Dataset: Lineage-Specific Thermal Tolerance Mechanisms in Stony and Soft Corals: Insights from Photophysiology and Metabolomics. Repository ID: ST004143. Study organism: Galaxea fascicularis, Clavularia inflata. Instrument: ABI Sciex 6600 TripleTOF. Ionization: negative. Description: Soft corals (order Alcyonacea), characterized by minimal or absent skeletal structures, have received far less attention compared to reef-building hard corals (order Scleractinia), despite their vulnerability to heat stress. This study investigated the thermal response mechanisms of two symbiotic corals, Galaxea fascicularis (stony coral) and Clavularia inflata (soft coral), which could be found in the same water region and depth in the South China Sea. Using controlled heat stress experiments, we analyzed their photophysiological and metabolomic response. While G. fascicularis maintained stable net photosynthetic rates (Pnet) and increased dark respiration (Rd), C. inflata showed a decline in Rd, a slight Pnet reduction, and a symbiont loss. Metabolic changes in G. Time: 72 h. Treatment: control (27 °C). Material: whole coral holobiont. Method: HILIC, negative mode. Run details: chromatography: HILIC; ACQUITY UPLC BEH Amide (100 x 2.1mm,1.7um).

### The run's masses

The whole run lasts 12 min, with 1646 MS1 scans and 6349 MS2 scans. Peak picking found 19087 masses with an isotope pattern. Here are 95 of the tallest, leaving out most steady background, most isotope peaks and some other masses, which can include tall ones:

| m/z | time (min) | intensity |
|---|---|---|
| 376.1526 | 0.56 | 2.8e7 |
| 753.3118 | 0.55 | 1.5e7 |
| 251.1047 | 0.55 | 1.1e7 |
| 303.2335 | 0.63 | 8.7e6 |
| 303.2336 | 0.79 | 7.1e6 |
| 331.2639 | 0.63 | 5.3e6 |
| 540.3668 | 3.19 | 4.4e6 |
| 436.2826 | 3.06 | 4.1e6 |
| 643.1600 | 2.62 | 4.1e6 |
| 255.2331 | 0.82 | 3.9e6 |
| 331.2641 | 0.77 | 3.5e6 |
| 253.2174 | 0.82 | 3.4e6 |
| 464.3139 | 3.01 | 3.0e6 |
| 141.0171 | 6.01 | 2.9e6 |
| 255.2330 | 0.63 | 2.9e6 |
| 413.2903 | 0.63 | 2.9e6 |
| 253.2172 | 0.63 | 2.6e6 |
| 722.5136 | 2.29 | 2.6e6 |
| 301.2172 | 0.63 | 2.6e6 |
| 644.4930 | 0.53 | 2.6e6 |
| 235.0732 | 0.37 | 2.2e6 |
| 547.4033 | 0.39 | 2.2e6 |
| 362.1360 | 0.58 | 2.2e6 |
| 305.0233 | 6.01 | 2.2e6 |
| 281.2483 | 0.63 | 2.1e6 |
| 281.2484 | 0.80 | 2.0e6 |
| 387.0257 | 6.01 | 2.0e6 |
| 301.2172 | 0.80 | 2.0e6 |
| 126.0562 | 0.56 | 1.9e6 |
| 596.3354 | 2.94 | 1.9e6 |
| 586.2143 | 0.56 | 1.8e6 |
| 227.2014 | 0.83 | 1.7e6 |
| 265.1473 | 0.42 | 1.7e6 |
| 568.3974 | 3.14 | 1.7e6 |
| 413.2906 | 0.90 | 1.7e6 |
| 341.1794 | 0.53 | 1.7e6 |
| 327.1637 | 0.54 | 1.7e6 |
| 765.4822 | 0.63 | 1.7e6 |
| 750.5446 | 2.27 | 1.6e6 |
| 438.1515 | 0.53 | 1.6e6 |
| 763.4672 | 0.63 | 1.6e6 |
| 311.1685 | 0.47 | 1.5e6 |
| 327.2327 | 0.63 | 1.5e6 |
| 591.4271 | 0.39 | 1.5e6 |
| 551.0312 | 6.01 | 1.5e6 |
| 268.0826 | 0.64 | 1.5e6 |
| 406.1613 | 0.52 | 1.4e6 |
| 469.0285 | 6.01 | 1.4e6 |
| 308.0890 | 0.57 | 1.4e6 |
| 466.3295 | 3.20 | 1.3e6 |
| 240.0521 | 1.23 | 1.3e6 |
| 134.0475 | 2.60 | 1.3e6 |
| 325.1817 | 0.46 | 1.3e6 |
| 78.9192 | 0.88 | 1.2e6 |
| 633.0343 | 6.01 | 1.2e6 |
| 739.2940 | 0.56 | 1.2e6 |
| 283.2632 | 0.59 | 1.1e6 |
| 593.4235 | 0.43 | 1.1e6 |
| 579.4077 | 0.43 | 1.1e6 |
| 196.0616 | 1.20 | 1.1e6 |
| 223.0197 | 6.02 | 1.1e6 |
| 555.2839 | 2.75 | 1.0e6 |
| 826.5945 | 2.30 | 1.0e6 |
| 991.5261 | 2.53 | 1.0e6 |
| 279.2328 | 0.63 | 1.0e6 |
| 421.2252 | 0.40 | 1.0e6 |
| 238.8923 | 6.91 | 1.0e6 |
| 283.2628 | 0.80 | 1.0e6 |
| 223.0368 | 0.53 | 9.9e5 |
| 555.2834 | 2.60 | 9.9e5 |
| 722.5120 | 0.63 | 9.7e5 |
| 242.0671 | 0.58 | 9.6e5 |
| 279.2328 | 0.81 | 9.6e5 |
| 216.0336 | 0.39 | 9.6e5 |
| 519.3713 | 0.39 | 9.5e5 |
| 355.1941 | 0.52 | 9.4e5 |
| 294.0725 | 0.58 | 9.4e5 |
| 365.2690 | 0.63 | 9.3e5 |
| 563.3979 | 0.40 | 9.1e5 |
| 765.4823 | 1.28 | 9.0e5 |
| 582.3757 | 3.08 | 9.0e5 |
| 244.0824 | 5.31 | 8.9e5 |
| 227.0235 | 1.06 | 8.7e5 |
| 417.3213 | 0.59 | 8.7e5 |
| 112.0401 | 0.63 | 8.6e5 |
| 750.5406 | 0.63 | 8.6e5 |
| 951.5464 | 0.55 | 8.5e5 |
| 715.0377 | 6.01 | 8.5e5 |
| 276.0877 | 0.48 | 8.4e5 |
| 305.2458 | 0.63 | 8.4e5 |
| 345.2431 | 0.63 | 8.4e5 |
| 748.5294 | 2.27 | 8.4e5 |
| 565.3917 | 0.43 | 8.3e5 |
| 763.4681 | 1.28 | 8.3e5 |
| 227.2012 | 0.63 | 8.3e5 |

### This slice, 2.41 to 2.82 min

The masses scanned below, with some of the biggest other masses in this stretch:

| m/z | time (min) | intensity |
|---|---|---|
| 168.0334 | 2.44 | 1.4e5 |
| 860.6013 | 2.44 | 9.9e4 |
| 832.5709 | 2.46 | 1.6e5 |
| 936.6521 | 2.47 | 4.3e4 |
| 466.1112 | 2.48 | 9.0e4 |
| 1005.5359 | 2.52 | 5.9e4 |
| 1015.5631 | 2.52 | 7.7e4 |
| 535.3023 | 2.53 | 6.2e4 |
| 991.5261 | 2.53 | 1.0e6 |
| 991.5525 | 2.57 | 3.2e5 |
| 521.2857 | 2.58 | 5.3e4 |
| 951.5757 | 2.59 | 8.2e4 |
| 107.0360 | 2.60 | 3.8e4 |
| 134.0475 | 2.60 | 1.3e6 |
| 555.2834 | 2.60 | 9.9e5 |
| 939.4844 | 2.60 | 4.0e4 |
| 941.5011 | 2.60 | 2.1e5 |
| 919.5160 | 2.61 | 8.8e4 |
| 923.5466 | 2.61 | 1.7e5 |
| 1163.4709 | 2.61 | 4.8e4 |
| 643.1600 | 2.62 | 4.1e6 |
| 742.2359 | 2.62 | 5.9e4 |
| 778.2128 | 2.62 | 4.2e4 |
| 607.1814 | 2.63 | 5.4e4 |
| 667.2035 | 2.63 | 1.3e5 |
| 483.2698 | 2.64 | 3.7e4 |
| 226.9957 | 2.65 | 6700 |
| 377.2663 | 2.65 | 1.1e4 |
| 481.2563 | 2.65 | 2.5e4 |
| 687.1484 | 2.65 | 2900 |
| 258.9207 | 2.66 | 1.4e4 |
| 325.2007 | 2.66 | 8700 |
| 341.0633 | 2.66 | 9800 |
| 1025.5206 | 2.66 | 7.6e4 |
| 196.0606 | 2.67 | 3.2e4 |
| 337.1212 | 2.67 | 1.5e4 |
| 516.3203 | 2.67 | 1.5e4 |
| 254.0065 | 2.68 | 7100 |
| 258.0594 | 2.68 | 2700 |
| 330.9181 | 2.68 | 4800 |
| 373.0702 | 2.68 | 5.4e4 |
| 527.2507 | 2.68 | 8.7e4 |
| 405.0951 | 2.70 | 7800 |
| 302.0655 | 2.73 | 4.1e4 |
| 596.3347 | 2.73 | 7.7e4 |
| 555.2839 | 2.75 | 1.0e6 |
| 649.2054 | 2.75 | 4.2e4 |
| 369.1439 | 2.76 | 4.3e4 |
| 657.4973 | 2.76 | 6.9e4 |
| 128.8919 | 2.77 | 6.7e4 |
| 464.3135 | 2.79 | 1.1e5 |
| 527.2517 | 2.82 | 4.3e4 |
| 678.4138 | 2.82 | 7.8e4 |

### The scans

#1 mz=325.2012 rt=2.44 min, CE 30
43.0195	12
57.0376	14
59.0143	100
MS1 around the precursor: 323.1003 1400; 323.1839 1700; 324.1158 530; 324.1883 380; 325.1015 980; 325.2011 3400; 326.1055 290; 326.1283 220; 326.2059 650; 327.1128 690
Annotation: Composition C18H29O5-; not identified further.
Structure candidates for C18H30O5 [M-H]-, most likely first: Pestalotiphain C, COC1C=C(C)CC(OC(C)=O)C2(O)C(CC2(C)C)C(CO)C1, p=0.10 | something else, p=0.90
Annotated peaks: 59.0143 C2H3O2- | 43.0195 C2H3O-

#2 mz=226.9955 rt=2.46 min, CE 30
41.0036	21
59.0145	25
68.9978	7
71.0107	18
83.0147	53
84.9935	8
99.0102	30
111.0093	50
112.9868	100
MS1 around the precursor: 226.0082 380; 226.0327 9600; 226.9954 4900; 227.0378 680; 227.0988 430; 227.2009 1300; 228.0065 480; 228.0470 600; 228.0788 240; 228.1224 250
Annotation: Tentative composition C6H8ClO7-.
Structure candidates for C6H8O7 [M+Cl]-, most likely first: 5-[(1S)-1,2-dihydroxyethyl]-3,4,5-trihydroxyfuran-2-one, O=C1OC(O)(C(O)CO)C(O)=C1O, p=0.09 | O=C1OC(C(O)CO)C(O)=C1OO, p=0.06 | something else, p=0.85
Annotated peaks: 112.9868 C4HO4- | 111.0093 C5H3O3- | 84.9935 C3HO3- | 83.0147 C4H3O2- | 68.9978 C3HO2- | 59.0145 C2H3O2- | 41.0036 C2HO-

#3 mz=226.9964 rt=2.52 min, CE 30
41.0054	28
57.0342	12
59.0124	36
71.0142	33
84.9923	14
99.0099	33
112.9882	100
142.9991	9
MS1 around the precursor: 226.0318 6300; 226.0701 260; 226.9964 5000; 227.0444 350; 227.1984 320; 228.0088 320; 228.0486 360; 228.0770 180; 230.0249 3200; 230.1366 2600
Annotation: Tentative composition C6H8ClO7-. Another ion of the same compound would help confirm this.
Annotated peaks: 142.9991 C5H3O5- | 112.9882 C4HO4- | 99.0099 C4H3O3- | 84.9923 C3HO3- | 71.0142 C3H3O2- | 59.0124 C2H3O2- | 57.0342 C3H5O-

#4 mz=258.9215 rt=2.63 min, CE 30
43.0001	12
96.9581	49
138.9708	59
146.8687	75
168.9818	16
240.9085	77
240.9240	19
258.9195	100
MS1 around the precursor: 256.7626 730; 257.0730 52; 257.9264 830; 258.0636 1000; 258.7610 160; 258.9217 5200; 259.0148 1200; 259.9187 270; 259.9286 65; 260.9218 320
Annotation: Reads as inorganic or metal-containing ion. A better scan would help confirm this.

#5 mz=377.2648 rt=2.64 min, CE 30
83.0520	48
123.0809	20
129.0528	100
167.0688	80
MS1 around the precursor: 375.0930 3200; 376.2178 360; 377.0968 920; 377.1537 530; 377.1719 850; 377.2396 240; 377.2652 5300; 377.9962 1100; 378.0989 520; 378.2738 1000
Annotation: Tentative composition C23H37O4-. A better scan would help confirm this. Some main peaks are unassigned, so the spectrum may be mixed.

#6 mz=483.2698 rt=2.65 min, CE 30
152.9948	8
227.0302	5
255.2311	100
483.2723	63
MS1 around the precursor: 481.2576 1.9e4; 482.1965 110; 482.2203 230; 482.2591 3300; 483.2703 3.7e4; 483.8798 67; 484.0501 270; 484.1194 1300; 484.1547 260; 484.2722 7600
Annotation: Lipid: LPG 16:0 (C22H45O9P, [M-H]-). Branching and the place of the chain on the backbone are not determined.
Annotated peaks: 483.2723 C22H44O9P- (precursor) | 255.2311 C16H31O2- | 227.0302 C6H12O7P- | 152.9948 C3H6O5P-

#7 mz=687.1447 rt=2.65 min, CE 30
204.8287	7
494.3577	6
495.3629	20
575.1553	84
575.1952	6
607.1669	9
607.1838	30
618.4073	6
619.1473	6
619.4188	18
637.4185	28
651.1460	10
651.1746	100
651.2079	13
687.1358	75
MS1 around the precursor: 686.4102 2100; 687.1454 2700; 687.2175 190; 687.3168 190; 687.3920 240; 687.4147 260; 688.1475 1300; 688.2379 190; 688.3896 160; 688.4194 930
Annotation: Ranked ion formulas (unconfirmed): C26H37ClO17P-, score 0.13. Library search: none.

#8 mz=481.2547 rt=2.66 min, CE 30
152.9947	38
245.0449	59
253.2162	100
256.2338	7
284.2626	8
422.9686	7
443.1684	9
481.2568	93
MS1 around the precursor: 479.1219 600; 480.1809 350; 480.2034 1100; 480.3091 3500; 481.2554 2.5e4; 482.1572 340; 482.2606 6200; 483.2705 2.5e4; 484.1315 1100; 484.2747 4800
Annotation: [M-H]- of LPG 16:1, C22H43O9P (rule-based lipid annotation). The chain is known only by its carbons and double bonds.
Annotated peaks: 481.2568 C22H42O9P- (precursor) | 253.2162 C16H29O2- | 152.9947 C3H6O5P-

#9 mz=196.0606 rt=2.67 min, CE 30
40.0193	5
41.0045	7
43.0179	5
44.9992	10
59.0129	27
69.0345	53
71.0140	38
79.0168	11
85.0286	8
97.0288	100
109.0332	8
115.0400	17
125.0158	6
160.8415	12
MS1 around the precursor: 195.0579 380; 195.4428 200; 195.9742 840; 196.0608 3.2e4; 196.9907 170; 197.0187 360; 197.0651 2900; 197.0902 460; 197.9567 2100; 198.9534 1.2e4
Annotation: Composition C9H10NO4-; not identified further.
Annotated peaks: 115.0400 C5H7O3- | 97.0288 C5H5O2- | 85.0286 C4H5O2- | 71.0140 C3H3O2- | 69.0345 C4H5O- | 59.0129 C2H3O2- | 44.9992 CHO2- | 43.0179 C2H3O- | 41.0045 C2HO- | 40.0193 C2H2N-

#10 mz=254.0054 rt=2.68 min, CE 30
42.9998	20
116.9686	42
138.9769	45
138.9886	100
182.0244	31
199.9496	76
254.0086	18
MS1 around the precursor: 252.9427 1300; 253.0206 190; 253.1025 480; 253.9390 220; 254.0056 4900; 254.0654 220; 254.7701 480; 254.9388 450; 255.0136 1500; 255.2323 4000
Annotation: Ranked ion formulas (unconfirmed): C6H9NO8P-, score 0.16. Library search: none.

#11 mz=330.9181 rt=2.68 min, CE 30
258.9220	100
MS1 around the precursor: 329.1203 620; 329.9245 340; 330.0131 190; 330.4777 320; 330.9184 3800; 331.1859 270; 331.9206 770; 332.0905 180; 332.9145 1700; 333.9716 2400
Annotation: Reads as metal adduct ion.

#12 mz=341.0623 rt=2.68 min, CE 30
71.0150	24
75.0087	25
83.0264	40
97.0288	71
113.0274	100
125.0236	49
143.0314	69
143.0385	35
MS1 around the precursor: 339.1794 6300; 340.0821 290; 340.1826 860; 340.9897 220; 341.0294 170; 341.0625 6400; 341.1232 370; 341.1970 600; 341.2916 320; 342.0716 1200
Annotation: Ranked ion formulas (unconfirmed): C13H13N2O9-, score 0.63. The first would be C13H14N2O9 as [M-H]-. Assuming C13H13N2O9-: assigned ions: 125.0236 C6H5O3-, 97.0288 C5H5O2-, 83.0264 C3H3N2O-, 75.0087 C2H3O3-, 71.0150 C3H3O2-. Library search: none.

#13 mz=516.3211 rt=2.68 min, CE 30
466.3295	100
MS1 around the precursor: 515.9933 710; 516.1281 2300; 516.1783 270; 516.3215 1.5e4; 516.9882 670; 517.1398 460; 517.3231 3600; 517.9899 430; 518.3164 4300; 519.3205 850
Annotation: Ranked ion formulas (unconfirmed): C23H52NO7P2-, score 0.45. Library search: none.

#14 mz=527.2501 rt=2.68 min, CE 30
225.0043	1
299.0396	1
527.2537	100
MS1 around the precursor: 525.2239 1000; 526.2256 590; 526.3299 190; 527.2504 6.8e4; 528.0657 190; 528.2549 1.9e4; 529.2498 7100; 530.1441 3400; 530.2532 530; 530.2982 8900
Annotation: [M-H]- of SQMG 14:0, C23H44O11S.
Annotated peaks: 527.2537 C23H43O11S- (precursor) | 225.0043 C9H5O7-

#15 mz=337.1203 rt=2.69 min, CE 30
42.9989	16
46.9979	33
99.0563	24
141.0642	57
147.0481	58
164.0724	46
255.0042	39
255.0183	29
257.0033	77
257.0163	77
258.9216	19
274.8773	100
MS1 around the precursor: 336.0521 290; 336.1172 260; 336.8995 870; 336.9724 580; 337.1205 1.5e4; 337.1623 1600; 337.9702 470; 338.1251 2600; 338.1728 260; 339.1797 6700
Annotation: Tentative composition C16H21N2O4S-. A better scan would help confirm this. Some main peaks are unassigned, so the spectrum may be mixed.

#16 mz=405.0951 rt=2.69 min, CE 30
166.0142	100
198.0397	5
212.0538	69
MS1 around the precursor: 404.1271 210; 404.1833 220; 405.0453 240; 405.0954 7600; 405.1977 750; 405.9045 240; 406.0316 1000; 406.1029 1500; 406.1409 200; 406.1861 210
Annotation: Ranked ion formulas (unconfirmed): C19H21N2O4S2-, score 0.30; C18H17N2O9-, score 0.19. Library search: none.

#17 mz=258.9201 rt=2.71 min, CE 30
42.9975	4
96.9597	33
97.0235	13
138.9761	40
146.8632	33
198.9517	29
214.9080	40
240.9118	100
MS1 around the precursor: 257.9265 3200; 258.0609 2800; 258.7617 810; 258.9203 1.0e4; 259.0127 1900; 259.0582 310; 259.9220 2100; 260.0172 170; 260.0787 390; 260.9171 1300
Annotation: Reads as inorganic or metal-containing ion. A better scan would help confirm this.

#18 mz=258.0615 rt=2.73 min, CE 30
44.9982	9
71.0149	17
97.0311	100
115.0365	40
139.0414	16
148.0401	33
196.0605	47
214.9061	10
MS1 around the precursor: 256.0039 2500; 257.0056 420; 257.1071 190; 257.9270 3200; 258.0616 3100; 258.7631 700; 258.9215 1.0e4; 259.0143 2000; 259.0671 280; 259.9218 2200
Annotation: Tentative composition C10H12NO7-. The spectrum may be mixed.

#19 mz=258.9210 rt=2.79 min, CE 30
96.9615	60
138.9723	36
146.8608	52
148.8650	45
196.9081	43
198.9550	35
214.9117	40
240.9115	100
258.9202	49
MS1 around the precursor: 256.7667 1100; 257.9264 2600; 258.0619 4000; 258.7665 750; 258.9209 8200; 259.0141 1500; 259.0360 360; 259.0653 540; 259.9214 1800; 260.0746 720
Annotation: Reads as inorganic or metal-containing ion.

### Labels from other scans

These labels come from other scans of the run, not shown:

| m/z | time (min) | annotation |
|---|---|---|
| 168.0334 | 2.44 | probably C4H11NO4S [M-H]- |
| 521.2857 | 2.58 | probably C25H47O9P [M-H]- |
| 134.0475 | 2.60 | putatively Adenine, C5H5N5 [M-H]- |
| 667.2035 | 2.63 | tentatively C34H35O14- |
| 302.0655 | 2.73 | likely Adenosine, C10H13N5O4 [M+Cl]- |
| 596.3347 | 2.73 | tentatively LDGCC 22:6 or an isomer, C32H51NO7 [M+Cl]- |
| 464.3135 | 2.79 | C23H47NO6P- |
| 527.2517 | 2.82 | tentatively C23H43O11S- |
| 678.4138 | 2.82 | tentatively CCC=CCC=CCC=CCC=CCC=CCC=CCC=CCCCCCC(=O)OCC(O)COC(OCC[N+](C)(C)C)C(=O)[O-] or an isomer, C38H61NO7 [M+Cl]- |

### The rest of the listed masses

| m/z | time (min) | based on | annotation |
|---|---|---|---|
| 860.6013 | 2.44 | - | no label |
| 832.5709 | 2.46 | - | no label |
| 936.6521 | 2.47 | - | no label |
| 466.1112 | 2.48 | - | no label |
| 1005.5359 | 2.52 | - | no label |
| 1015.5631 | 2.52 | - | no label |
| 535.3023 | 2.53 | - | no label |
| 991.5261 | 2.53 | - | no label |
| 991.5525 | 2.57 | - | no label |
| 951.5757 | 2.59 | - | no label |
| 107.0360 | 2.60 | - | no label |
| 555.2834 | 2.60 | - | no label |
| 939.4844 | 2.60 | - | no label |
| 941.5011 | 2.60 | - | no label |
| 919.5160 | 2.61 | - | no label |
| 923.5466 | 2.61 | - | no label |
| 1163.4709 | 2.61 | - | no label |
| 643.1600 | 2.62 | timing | probably [M+Cl]- of the molecule that gives 667.2035 (tentatively C32H32O12) |
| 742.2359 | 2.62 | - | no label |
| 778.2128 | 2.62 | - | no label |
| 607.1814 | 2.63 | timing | probably [M-H]- of the molecule that gives 667.2035 (tentatively C32H32O12) |
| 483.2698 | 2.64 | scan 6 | LPG 16:0, C22H45O9P [M-H]- |
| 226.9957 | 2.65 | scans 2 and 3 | tentatively C6H8ClO7- |
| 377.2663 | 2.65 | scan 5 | tentatively C23H37O4- (the spectrum may be mixed) |
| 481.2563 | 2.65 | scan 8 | LPG 16:1, C22H43O9P [M-H]- |
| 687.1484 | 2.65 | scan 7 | no label |
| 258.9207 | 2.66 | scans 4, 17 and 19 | probably an inorganic or metal-containing ion |
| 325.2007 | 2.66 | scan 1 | C18H29O5- |
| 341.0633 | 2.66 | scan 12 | no label |
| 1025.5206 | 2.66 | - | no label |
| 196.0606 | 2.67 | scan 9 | C9H10NO4- |
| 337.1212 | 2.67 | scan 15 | tentatively C16H21N2O4S- (the spectrum may be mixed) |
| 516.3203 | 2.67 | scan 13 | no label |
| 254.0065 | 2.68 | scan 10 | no label |
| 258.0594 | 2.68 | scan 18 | tentatively C10H12NO7- (the spectrum may be mixed) |
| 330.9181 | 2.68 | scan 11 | probably a metal adduct ion |
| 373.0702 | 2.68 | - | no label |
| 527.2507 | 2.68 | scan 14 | SQMG 14:0, C23H44O11S [M-H]- |
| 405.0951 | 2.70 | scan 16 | no label |
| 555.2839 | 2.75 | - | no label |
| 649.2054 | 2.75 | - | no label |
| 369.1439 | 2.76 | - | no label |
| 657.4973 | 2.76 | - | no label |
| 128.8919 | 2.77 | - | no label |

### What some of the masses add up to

- At 2.63 min, 3 masses probably come from one molecule, C32H32O12: 667.2035 [M+CH3COO]-, 607.1814 [M-H]- and 643.1600 [M+Cl]-.